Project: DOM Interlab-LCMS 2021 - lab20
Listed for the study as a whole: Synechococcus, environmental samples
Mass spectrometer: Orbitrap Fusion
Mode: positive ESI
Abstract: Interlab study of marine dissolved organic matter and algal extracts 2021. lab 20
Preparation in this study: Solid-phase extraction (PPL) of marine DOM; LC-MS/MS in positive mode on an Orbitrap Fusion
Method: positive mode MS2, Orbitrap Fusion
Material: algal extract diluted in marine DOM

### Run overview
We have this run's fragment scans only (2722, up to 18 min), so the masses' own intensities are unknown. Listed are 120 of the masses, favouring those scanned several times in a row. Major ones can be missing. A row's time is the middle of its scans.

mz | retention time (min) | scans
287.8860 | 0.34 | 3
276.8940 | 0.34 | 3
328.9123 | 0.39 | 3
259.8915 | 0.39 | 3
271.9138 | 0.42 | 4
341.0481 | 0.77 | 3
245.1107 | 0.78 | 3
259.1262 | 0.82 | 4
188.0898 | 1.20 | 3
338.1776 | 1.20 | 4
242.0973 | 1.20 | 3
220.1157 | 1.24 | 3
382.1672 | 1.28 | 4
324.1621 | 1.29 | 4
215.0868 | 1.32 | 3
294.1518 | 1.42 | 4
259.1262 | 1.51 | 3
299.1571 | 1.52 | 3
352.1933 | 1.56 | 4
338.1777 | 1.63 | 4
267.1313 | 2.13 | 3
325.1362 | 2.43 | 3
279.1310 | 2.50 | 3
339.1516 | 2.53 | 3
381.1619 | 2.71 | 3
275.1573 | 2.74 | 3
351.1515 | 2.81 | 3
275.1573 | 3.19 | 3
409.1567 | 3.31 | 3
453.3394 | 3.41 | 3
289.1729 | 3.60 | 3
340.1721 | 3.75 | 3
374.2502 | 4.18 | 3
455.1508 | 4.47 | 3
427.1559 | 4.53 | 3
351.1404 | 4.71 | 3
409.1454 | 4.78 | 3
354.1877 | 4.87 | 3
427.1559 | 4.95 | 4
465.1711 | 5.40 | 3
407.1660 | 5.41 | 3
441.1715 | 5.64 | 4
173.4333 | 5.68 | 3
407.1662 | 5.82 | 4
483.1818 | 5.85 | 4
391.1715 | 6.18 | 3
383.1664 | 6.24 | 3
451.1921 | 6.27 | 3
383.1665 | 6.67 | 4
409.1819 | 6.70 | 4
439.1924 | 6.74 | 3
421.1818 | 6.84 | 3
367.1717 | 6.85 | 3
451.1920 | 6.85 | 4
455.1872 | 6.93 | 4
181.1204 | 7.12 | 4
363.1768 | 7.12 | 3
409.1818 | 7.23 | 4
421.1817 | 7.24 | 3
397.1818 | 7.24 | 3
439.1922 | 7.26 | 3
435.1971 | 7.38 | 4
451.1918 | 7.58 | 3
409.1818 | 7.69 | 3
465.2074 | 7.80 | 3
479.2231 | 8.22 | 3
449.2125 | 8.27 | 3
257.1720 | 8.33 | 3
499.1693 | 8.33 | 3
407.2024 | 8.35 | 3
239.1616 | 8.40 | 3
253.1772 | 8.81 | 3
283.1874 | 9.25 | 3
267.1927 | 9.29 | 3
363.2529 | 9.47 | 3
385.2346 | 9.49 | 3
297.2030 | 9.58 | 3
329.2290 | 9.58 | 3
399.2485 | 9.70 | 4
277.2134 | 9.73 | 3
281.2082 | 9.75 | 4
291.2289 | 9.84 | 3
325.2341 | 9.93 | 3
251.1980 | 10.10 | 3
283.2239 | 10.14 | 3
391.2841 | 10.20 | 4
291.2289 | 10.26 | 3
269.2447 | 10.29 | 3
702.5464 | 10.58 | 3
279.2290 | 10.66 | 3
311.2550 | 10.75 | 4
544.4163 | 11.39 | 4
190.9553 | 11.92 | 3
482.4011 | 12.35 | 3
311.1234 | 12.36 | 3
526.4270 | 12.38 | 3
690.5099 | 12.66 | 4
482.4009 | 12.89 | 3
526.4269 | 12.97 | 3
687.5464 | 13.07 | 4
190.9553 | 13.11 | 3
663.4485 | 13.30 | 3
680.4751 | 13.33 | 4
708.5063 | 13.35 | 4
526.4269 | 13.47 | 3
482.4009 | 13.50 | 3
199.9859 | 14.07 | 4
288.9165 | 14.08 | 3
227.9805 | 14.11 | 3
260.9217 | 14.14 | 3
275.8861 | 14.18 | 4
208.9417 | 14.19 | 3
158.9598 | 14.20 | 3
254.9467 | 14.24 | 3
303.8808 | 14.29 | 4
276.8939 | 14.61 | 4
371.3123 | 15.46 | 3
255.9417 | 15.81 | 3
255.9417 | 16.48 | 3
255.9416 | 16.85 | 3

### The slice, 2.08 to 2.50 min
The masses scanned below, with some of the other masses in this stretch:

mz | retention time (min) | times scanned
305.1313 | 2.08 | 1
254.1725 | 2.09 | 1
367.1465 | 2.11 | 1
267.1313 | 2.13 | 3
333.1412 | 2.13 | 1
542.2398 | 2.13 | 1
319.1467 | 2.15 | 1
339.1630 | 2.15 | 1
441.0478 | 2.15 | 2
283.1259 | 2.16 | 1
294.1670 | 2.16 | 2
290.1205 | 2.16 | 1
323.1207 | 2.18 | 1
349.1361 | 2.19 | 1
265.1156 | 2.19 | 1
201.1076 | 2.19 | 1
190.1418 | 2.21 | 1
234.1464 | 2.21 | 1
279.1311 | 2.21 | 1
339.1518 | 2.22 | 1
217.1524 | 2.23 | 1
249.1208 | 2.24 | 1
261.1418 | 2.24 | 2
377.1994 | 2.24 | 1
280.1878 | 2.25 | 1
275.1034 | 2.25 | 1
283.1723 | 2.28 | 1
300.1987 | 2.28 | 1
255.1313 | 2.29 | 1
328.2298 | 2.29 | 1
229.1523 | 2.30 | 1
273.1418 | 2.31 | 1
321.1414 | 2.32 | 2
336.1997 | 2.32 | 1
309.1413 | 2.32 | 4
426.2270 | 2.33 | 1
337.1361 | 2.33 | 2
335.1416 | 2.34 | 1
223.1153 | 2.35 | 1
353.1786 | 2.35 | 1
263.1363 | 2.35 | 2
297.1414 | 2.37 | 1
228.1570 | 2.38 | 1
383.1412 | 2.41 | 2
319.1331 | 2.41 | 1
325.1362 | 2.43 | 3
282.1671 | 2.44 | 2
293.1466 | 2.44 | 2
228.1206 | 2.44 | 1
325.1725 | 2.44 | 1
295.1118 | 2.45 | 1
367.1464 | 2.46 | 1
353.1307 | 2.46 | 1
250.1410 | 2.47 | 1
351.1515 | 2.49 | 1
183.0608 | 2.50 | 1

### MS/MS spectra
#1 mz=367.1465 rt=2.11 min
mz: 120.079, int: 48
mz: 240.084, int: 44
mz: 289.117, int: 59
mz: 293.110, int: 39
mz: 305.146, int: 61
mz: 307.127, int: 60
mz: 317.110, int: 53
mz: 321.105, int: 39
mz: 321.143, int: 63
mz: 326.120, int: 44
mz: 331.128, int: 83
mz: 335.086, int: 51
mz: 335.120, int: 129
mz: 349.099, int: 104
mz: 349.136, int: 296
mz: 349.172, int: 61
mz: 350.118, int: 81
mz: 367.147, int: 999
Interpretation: Best ion formula, uncertain: C17H23N2O7+. Estimated probability 0.72.
Annotated peaks: 120.079 = C8H10N+; 240.084 = C11H14NO5+; 293.110 = C14H17N2O5+ loss of C3H6O2; 305.146 = C16H21N2O4+ loss of CH2O3; 317.110 = C16H17N2O5+; 321.105 = C15H17N2O6+ loss of C2H6O; 326.120 = C15H20NO7+ loss of C2H3N; 335.120 = C16H19N2O6+ loss of CH4O; 349.136 = C17H21N2O6+ loss of H2O; 367.147 = C17H23N2O7+ precursor

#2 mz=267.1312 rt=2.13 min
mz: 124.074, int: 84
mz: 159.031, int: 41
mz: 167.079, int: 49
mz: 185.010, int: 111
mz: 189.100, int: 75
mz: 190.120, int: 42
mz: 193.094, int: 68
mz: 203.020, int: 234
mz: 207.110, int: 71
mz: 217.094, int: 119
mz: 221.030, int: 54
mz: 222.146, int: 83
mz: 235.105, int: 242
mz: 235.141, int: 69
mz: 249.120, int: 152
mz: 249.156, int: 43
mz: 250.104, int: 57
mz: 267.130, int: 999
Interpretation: Likely formula C13H18N2O4 ([M+H]+, ion C13H19N2O4+). Estimated probability 0.86.
Annotated peaks: 124.074 = C7H10NO+; 167.079 = C8H11N2O2+; 189.100 = C11H13N2O+ loss of C2H6O3; 190.120 = C12H16NO+ loss of CH3NO3; 193.094 = C10H13N2O2+ loss of C3H6O2; 207.110 = C11H15N2O2+ loss of C2H4O2; 217.094 = C12H13N2O2+; 235.105 = C12H15N2O3+ loss of CH4O; 249.120 = C13H17N2O3+ loss of H2O; 250.104 = C13H16NO4+ loss of NH3; 267.130 = C13H19N2O4+ precursor

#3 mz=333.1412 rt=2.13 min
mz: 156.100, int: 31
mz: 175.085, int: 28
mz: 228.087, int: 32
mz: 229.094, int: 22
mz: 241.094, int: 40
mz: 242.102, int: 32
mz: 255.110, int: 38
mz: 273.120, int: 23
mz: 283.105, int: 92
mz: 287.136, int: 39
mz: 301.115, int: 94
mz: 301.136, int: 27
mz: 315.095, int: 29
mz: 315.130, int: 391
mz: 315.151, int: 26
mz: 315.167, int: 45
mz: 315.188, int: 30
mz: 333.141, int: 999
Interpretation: Likely formula C17H20N2O5 ([M+H]+, ion C17H21N2O5+). Estimated probability 0.85.
Annotated peaks: 156.100 = C8H14NO2+; 175.085 = C10H11N2O+; 229.094 = C13H13N2O2+; 241.094 = C14H13N2O2+ loss of C3H8O3; 255.110 = C15H15N2O2+ loss of C2H6O3; 273.120 = C15H17N2O3+ loss of C2H4O2; 283.105 = C16H15N2O3+; 287.136 = C16H19N2O3+ loss of CH2O2; 301.115 = C16H17N2O4+ loss of CH4O; 315.130 = C17H19N2O4+ loss of H2O; 333.141 = C17H21N2O5+ precursor

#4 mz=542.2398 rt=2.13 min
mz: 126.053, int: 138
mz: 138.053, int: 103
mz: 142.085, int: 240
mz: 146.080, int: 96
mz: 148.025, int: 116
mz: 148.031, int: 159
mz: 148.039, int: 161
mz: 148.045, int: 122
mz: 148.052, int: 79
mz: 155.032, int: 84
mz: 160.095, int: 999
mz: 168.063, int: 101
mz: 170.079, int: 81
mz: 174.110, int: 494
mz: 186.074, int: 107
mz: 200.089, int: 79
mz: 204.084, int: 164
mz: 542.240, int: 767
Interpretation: Fragments with one fitting formula: 174.110 C8H16NO3+, 170.079 C8H12NO3+, 168.063 C8H10NO3+, 160.095 C7H14NO3+, 146.080 C6H12NO3+, 142.085 C7H12NO2+, 138.053 C7H8NO2+, 126.053 C6H8NO2+. No confident formula. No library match.

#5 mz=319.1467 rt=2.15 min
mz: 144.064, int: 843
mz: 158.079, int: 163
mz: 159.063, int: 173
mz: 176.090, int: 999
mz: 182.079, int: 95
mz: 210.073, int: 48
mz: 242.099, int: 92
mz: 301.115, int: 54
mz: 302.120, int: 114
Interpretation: Likely formula C13H22N2O7 ([M+H]+, ion C13H23N2O7+). Estimated probability 0.86.
Annotated peaks: 144.064 = C6H10NO3+; 158.079 = C7H12NO3+; 159.063 = C7H11O4+; 176.090 = C7H14NO4+; 182.079 = C9H12NO3+; 210.073 = C10H12NO4+; 242.099 = C11H16NO5+ loss of C2H7NO2; 302.120 = C13H20NO7+ loss of NH3
Structure candidates for C13H22N2O7 [M+H]+, most likely first: 0.47 COC(=O)CCC(NC(=O)CCC(N)C(=O)OC)C(=O)OC; 0.53 something else

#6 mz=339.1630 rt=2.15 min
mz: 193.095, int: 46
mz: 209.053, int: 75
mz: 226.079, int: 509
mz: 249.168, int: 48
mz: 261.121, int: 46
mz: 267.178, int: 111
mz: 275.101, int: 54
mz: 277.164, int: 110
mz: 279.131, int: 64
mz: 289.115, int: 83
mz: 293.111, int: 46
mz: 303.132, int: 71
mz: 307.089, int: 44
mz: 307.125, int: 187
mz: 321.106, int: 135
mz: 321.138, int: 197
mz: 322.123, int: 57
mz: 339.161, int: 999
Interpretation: Best ion formula, uncertain: C15H23N4O5+. This scan alone may not settle the call.

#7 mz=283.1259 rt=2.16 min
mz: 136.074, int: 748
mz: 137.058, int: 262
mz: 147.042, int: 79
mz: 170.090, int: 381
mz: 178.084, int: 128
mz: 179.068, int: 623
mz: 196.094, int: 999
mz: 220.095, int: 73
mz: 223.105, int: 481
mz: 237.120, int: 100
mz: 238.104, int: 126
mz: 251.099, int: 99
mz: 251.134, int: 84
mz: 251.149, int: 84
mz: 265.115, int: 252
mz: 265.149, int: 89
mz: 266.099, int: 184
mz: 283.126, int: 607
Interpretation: The ion is C13H19N2O5+. Estimated probability 1.00. Class: Carboxylic acids and derivatives.
Annotated peaks: 136.074 = C8H10NO+; 137.058 = C8H9O2+; 147.042 = C9H7O2+; 178.084 = C10H12NO2+; 179.068 = C10H11O3+; 196.094 = C10H14NO3+ loss of C3H5NO2; 220.095 = C12H14NO3+ loss of CH5NO2; 223.105 = C11H15N2O3+ loss of C2H4O2; 237.120 = C12H17N2O3+ loss of CH2O2; 238.104 = C12H16NO4+ loss of CH3NO; 265.115 = C13H17N2O4+ loss of H2O; 266.099 = C13H16NO5+ loss of NH3; 283.126 = C13H19N2O5+ precursor

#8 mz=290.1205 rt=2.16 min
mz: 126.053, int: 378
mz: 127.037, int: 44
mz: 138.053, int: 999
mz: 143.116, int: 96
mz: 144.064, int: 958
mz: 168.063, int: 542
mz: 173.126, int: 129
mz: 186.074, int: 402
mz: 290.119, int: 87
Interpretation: The ion is C12H20NO7+. Estimated probability 1.00. Class: Organooxygen compounds.
Annotated peaks: 126.053 = C6H8NO2+; 127.037 = C6H7O3+; 138.053 = C7H8NO2+; 144.064 = C6H10NO3+; 168.063 = C8H10NO3+; 186.074 = C8H12NO4+; 290.119 = C12H20NO7+ precursor

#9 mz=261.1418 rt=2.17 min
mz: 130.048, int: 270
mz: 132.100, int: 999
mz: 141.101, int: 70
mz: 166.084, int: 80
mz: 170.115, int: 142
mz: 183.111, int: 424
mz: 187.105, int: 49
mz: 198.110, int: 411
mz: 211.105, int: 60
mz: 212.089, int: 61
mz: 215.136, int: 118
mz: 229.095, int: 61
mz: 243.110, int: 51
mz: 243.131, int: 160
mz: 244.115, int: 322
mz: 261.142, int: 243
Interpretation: Tentatively gamma-Glutamylleucine, CC(C)CC(NC(=O)CCC(N)C(=O)O)C(=O)O or a related isomer (C11H20N2O5, [M+H]+). Estimated probability 0.62. Class: Carboxylic acids and derivatives.
Annotated peaks: 130.048 = C5H8NO3+; 132.100 = C6H14NO2+; 141.101 = C7H13N2O+; 166.084 = C9H12NO2+; 170.115 = C9H16NO2+ loss of C2H5NO3; 183.111 = C9H15N2O2+ loss of C2H6O3; 187.105 = C8H15N2O3+ loss of C3H6O2; 198.110 = C10H16NO3+ loss of CH5NO2; 211.105 = C10H15N2O3+; 212.089 = C10H14NO4+; 215.136 = C10H19N2O3+ loss of CH2O2; 243.131 = C11H19N2O4+ loss of H2O; 244.115 = C11H18NO5+ loss of NH3; 261.142 = C11H21N2O5+ precursor

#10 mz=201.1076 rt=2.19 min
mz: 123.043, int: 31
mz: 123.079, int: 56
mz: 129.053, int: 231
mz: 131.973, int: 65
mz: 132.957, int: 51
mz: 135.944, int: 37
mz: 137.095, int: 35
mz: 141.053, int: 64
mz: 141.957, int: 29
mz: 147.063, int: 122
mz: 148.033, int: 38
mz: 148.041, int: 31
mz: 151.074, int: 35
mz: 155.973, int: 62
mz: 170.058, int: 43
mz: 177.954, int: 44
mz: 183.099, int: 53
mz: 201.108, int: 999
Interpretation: Fragments with one fitting formula: 141.053 C7H9O3+, 129.053 C6H9O3+. No confident formula. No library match.

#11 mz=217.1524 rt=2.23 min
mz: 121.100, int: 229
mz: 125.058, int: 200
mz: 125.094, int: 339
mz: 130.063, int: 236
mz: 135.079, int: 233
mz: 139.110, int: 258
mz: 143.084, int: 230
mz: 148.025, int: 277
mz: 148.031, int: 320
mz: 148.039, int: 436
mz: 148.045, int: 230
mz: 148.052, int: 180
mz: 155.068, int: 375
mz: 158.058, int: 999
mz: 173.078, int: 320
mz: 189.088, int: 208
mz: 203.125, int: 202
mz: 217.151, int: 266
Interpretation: Fragments with one fitting formula: 139.110 C9H15O+, 125.094 C8H13O+. No confident formula. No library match.

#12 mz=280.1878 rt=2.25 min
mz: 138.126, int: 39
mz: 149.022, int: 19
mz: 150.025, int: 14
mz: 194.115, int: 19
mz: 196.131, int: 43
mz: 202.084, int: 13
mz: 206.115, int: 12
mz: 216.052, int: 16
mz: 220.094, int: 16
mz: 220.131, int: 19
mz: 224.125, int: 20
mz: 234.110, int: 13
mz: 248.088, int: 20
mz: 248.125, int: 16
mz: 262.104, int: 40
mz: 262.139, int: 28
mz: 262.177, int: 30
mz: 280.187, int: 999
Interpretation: Best ion formula, uncertain: C16H26NO3+. Estimated probability 0.75.
Annotated peaks: 138.126 = C9H16N+; 149.022 = C8H5O3+; 194.115 = C11H16NO2+ loss of C5H10O; 196.131 = C11H18NO2+ loss of C5H8O; 206.115 = C12H16NO2+ loss of C4H10O; 220.131 = C13H18NO2+ loss of C3H8O; 224.125 = C12H18NO3+ loss of C4H8; 262.177 = C16H24NO2+ loss of H2O; 280.187 = C16H26NO3+ precursor

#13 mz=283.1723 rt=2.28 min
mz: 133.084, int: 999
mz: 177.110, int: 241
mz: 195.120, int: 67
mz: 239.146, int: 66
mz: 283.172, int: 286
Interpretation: Best structure, with high confidence: Hexaethylene glycol, OCCOCCOCCOCCOCCOCCO (C12H26O7, [M+H]+). Estimated probability 0.96. Class: Organooxygen compounds.
Annotated peaks: 133.084 = C6H13O3+ (piece *CCOCCOCCO); 177.110 = C8H17O4+ (piece *CCOCCOCCOCCO); 195.120 = C8H19O5+ (piece *OCCOCCOCCOCCO); 239.146 = C10H23O6+ loss of C2H4O; 283.172 = C12H27O7+ precursor
Structure candidates for C12H26O7 [M+H]+, most likely first: 0.96 Hexaethylene glycol, OCCOCCOCCOCCOCCOCCO; 0.04 something else

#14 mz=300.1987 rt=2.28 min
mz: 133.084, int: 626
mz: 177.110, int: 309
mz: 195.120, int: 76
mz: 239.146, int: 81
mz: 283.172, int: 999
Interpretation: Comes out with scan 13, and together they fit one molecule, C12H26O7, as [M+H]+ there and [M+NH4]+ here. Best structure, with high confidence: Hexaethylene glycol, OCCOCCOCCOCCOCCOCCO (C12H26O7, [M+NH4]+). Estimated probability 0.98. Class: Organooxygen compounds.
Annotated peaks: 133.084 = C6H13O3+ (piece *CCOCCOCCO); 195.120 = C8H19O5+ (piece *OCCOCCOCCOCCO); 239.146 = C10H23O6+ (piece *OCCOCCOCCOCCOCCO); 283.172 = C12H27O7+ loss of NH3
Structure candidates for C12H26O7 [M+NH4]+, most likely first: 0.98 Hexaethylene glycol, OCCOCCOCCOCCOCCOCCO; 0.02 something else

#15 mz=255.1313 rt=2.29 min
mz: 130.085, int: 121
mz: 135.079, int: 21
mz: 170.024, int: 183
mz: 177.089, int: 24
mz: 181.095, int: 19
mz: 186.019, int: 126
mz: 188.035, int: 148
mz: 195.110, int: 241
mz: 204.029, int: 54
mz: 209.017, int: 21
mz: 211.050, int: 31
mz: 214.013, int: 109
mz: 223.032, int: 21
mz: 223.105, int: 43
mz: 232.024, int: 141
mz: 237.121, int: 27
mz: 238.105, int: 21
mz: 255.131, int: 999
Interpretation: Best ion formula, uncertain: C12H19N2O4+. This ion alone may not settle the call.

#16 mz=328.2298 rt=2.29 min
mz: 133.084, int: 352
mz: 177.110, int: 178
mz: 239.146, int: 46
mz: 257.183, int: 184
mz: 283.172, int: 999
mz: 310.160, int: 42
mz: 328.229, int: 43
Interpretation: Likely formula C14H30O7 ([M+NH4]+, ion C14H34NO7+). Estimated probability 0.78. Class: Organooxygen compounds.
Annotated peaks: 133.084 = C6H13O3+; 177.110 = C8H17O4+; 239.146 = C10H23O6+ loss of C4H11NO; 283.172 = C12H27O7+ loss of C2H7N; 328.229 = C14H34NO7+ precursor
Structure candidates for C14H30O7 [M+NH4]+, most likely first: 0.47 CCOCCOCCOCCOCCOCCOCCO; 0.53 something else

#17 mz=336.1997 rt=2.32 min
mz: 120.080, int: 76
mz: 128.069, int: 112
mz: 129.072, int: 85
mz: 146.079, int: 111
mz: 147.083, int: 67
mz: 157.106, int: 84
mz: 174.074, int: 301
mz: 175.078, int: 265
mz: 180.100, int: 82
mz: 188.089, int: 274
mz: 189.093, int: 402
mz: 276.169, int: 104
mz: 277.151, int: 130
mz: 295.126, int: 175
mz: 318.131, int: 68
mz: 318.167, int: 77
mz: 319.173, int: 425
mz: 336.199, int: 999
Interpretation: Neutral losses: NH3 to 319.173. Fragments with one fitting formula: 174.074 C7H12NO4+, 157.106 C6H13N4O+, 146.079 C6H12NO3+, 128.069 C6H10NO2+, 120.080 C8H10N+. Often a marker: 120.080 (phenylalanine immonium); isomers are possible. No confident formula. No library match.

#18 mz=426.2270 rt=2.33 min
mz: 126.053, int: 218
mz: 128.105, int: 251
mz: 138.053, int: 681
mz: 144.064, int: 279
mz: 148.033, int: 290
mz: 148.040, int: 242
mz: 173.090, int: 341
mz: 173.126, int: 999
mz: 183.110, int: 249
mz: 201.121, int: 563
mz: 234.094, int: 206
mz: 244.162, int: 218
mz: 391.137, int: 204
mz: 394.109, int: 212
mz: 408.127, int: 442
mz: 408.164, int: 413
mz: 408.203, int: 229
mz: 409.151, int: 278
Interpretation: Fragments with one fitting formula: 173.126 C8H17N2O2+, 173.090 C7H13N2O3+, 144.064 C6H10NO3+, 138.053 C7H8NO2+, 128.105 C7H14NO+, 126.053 C6H8NO2+. No confident formula. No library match.

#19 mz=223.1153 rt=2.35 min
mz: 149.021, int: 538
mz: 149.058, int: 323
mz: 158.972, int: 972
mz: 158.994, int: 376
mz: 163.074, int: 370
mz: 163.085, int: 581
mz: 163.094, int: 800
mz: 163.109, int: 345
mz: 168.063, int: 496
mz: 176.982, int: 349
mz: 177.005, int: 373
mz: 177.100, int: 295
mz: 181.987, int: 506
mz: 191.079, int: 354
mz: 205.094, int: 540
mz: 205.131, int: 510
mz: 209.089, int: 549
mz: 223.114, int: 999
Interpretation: Neutral losses: C2H4O2 to 163.094. No confident formula. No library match.

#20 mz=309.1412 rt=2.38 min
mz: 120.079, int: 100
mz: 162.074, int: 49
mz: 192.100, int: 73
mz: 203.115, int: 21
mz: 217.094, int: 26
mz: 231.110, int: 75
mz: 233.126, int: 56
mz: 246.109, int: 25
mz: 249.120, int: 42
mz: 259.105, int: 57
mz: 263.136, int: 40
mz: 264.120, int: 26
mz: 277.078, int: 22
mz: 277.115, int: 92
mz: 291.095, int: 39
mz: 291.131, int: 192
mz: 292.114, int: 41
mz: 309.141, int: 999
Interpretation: Likely formula C15H20N2O5 ([M+H]+, ion C15H21N2O5+). Estimated probability 0.92. Class: Carboxylic acids and derivatives.
Annotated peaks: 120.079 = C8H10N+; 162.074 = C6H12NO4+; 192.100 = C11H14NO2+; 203.115 = C12H15N2O+; 217.094 = C12H13N2O2+ loss of C3H8O3; 231.110 = C13H15N2O2+ loss of C2H6O3; 233.126 = C13H17N2O2+ loss of C2H4O3; 246.109 = C14H16NO3+ loss of CH5NO2; 249.120 = C13H17N2O3+ loss of C2H4O2; 259.105 = C14H15N2O3+; 263.136 = C14H19N2O3+ loss of CH2O2; 264.120 = C14H18NO4+ loss of CH3NO; 277.115 = C14H17N2O4+ loss of CH4O; 291.131 = C15H19N2O4+ loss of H2O; 292.114 = C15H18NO5+ loss of NH3; 309.141 = C15H21N2O5+ precursor

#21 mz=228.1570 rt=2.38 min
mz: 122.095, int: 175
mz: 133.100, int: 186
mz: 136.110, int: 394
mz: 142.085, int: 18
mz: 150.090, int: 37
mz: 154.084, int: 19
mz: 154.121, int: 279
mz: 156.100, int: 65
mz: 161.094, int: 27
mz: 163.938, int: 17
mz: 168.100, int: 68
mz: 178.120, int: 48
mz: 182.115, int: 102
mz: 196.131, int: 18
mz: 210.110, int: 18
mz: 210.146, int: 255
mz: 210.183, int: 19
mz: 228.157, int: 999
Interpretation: Likely formula C12H21NO3 ([M+H]+, ion C12H22NO3+). Estimated probability 0.91.
Annotated peaks: 122.095 = C8H12N+; 133.100 = C10H13+; 136.110 = C9H14N+ loss of C3H8O3; 142.085 = C7H12NO2+ loss of C5H10O; 150.090 = C9H12NO+; 154.084 = C8H12NO2+ loss of C4H10O; 154.121 = C9H16NO+ loss of C3H6O2; 156.100 = C8H14NO2+ loss of C4H8O; 161.094 = C11H13O+; 168.100 = C9H14NO2+ loss of C3H8O; 178.120 = C11H16NO+; 182.115 = C10H16NO2+ loss of C2H6O; 196.131 = C11H18NO2+ loss of CH4O; 210.146 = C12H20NO2+ loss of H2O; 228.157 = C12H22NO3+ precursor

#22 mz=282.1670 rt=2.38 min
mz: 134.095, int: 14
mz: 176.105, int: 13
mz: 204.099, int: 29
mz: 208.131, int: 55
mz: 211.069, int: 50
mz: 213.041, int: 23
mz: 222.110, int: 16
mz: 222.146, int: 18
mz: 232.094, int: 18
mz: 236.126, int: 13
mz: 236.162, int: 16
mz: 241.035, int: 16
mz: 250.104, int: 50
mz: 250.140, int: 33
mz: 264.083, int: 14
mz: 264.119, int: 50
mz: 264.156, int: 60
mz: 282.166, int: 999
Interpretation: Likely formula C15H23NO4 ([M+H]+, ion C15H24NO4+). Estimated probability 0.82.
Annotated peaks: 134.095 = C9H12N+; 176.105 = C11H14NO+; 204.099 = C12H14NO2+; 208.131 = C12H18NO2+ loss of C3H6O2; 222.110 = C12H16NO3+ loss of C3H8O; 222.146 = C13H20NO2+ loss of C2H4O2; 236.126 = C13H18NO3+ loss of C2H6O; 236.162 = C14H22NO2+ loss of CH2O2; 250.140 = C14H20NO3+ loss of CH4O; 264.156 = C15H22NO3+ loss of H2O; 282.166 = C15H24NO4+ precursor

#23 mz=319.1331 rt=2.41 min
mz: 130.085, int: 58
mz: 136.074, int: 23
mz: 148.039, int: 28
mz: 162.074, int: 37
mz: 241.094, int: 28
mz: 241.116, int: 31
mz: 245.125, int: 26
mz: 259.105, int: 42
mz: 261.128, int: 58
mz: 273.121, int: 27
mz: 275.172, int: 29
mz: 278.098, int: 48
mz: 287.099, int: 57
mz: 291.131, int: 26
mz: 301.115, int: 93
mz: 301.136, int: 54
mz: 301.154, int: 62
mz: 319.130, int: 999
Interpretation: Reads as calcium adduct ion (CaC12H27N2O3S+). Estimated probability 0.62.

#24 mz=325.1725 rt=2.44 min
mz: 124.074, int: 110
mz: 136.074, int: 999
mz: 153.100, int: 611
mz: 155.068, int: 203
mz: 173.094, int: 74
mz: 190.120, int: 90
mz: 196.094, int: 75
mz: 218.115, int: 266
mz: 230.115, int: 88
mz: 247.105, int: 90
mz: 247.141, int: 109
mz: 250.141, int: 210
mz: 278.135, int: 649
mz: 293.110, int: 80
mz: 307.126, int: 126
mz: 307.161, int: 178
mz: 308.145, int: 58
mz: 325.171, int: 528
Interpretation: The ion is C16H25N2O5+. Estimated probability 0.98.
Annotated peaks: 124.074 = C7H10NO+; 136.074 = C8H10NO+; 153.100 = C8H13N2O+; 155.068 = C8H11O3+; 173.094 = C12H13O+; 190.120 = C12H16NO+; 196.094 = C10H14NO3+; 218.115 = C13H16NO2+; 230.115 = C14H16NO2+; 247.105 = C13H15N2O3+; 247.141 = C14H19N2O2+ loss of C2H6O3; 250.141 = C14H20NO3+ loss of C2H5NO2; 278.135 = C15H20NO4+ loss of CH5NO; 307.161 = C16H23N2O4+ loss of H2O; 308.145 = C16H22NO5+ loss of NH3; 325.171 = C16H25N2O5+ precursor

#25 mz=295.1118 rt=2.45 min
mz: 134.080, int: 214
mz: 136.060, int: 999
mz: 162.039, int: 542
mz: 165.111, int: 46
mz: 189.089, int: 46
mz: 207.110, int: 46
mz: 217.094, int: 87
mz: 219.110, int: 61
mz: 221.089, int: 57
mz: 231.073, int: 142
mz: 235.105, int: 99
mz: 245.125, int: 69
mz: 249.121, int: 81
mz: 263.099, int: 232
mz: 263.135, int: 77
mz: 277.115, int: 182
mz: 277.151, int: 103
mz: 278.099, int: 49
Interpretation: Likely formula C11H14N6O4 ([M+H]+, ion C11H15N6O4+). Estimated probability 0.83.
Annotated peaks: 134.080 = C5H12NO3+; 136.060 = C5H6N5+; 162.039 = C6H4N5O+; 165.111 = C8H13N4+
Structure candidates for C11H14N6O4 [M+H]+, most likely first: 0.09 NC(=O)Nc1ncnc2c1ncn2C1CC(O)C(CO)O1; 0.03 O=C(Nc1ncnc2nc[nH]c12)NC1COC(CO)C1O (in silico); 0.88 something else

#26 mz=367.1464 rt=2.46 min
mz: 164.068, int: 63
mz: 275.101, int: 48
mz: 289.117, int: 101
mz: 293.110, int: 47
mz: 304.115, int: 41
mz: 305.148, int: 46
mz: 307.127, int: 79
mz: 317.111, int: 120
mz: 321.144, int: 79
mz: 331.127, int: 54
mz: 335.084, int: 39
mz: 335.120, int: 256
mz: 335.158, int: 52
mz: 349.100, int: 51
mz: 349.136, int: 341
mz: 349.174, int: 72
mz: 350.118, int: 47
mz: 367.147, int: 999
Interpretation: Best ion formula, uncertain: C17H23N2O7+. This scan alone may not settle the call.

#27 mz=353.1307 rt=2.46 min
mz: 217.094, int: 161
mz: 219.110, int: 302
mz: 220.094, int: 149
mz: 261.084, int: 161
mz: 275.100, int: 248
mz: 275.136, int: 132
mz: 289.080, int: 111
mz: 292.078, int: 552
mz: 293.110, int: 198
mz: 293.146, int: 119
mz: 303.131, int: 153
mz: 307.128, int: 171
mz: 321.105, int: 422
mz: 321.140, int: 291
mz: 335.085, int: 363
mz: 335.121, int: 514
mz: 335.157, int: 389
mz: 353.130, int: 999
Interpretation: Best ion formula, uncertain: C16H21N2O7+. Estimated probability 0.88.
Annotated peaks: 217.094 = C12H13N2O2+; 219.110 = C12H15N2O2+; 220.094 = C12H14NO3+; 261.084 = C13H13N2O4+ loss of C3H8O3; 275.100 = C14H15N2O4+ loss of C2H6O3; 275.136 = C15H19N2O3+ loss of CH2O4; 292.078 = C14H14NO6+ loss of C2H7NO; 293.110 = C14H17N2O5+ loss of C2H4O2; 321.105 = C15H17N2O6+ loss of CH4O; 353.130 = C16H21N2O7+ precursor

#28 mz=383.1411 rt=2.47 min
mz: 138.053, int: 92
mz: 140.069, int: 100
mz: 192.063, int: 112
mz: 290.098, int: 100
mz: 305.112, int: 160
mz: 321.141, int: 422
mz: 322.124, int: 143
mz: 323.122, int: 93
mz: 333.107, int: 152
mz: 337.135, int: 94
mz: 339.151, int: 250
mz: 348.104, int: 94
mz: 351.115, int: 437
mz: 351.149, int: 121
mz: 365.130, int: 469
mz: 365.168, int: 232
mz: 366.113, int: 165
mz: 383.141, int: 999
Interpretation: The ion is C17H23N2O8+. Estimated probability 0.91.
Annotated peaks: 138.053 = C7H8NO2+; 140.069 = C7H10NO2+; 192.063 = C10H10NO3+; 290.098 = C15H16NO5+ loss of C2H7NO3; 321.141 = C16H21N2O5+ loss of CH2O3; 322.124 = C16H20NO6+ loss of CH3NO2; 337.135 = C16H21N2O6+ loss of CH2O2; 339.151 = C16H23N2O6+ loss of CO2; 348.104 = C17H18NO7+ loss of H2O + NH3; 351.115 = C16H19N2O7+ loss of CH4O; 365.130 = C17H21N2O7+ loss of H2O; 366.113 = C17H20NO8+ loss of NH3; 383.141 = C17H23N2O8+ precursor

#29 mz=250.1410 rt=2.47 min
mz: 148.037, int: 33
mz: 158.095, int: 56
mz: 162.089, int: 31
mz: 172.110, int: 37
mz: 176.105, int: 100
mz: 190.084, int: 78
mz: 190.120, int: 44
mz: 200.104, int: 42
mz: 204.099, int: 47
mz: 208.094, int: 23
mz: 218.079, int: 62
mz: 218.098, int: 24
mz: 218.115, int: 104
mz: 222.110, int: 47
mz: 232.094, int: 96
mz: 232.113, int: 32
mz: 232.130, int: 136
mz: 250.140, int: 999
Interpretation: The ion is C14H20NO3+. Estimated probability 0.96.
Annotated peaks: 148.037 = C8H6NO2+; 158.095 = C11H12N+ loss of C3H8O3; 162.089 = C10H12NO+ loss of C4H8O2; 172.110 = C12H14N+ loss of C2H6O3; 176.105 = C11H14NO+ loss of C3H6O2; 190.084 = C11H12NO2+ loss of C3H8O; 190.120 = C12H16NO+ loss of C2H4O2; 200.104 = C13H14NO+; 204.099 = C12H14NO2+ loss of C2H6O; 208.094 = C11H14NO3+ loss of C3H6; 218.115 = C13H16NO2+ loss of CH4O; 222.110 = C12H16NO3+ loss of C2H4; 232.130 = C14H18NO2+ loss of H2O; 250.140 = C14H20NO3+ precursor

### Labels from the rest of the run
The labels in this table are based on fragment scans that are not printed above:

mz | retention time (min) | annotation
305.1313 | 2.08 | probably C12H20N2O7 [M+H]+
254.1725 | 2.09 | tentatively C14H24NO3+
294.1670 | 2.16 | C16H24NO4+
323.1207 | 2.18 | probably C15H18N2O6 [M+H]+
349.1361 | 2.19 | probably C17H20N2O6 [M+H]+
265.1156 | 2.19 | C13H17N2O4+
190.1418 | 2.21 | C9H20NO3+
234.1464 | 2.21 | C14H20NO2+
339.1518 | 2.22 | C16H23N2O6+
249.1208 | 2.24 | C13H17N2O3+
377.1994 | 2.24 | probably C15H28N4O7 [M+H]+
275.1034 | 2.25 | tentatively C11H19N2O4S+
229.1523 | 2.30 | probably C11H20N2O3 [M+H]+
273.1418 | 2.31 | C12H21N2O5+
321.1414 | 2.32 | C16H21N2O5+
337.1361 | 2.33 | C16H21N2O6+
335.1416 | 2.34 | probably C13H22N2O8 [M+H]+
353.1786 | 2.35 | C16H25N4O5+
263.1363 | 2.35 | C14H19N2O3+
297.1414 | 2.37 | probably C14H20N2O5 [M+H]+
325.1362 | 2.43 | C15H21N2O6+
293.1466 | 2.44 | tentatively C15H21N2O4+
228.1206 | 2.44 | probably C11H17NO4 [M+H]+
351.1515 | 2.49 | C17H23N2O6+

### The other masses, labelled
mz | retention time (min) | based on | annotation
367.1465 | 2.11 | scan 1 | tentatively C17H23N2O7+
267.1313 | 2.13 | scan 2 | probably C13H18N2O4 [M+H]+
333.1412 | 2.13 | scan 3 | probably C17H20N2O5 [M+H]+
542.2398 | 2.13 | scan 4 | not assigned
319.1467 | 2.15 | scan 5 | probably C13H22N2O7 [M+H]+
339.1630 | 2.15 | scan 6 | tentatively C15H23N4O5+
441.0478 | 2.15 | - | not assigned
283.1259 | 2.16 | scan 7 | C13H19N2O5+
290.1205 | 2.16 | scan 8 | C12H20NO7+
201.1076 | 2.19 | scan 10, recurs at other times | not assigned (perhaps background, or a peak's tail)
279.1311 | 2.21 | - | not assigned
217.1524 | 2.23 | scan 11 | not assigned
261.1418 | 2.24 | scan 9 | tentatively gamma-Glutamylleucine or an isomer, C11H20N2O5 [M+H]+
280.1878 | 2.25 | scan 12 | tentatively C16H26NO3+
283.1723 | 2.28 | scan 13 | Hexaethylene glycol, C12H26O7 [M+H]+, usually a lab contaminant
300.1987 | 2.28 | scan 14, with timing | probably [M+NH4]+ of the molecule that gives 283.1723 (Hexaethylene glycol), usually a lab contaminant
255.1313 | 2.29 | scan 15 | tentatively C12H19N2O4+
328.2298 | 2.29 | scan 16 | probably C14H30O7 [M+NH4]+, in a PEG-type series, so probably a contaminant
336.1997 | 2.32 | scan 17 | not assigned
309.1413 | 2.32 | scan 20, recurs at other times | probably C15H20N2O5 [M+H]+ (perhaps background, or a peak's tail)
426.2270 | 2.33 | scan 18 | not assigned
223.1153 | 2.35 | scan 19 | not assigned
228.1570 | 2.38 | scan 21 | probably C12H21NO3 [M+H]+
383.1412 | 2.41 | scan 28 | C17H23N2O8+
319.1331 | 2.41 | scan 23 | probably a calcium adduct ion
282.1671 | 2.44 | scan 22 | probably C15H23NO4 [M+H]+
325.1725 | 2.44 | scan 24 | C16H25N2O5+
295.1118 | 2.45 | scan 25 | probably C11H14N6O4 [M+H]+
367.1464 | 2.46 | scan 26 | tentatively C17H23N2O7+
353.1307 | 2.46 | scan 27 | tentatively C16H21N2O7+
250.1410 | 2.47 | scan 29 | C14H20NO3+
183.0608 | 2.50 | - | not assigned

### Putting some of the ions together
- At 2.28 min, 2 masses probably come from one molecule, Hexaethylene glycol (C12H26O7), usually a lab contaminant: 283.1723 [M+H]+ and 300.1987 [M+NH4]+.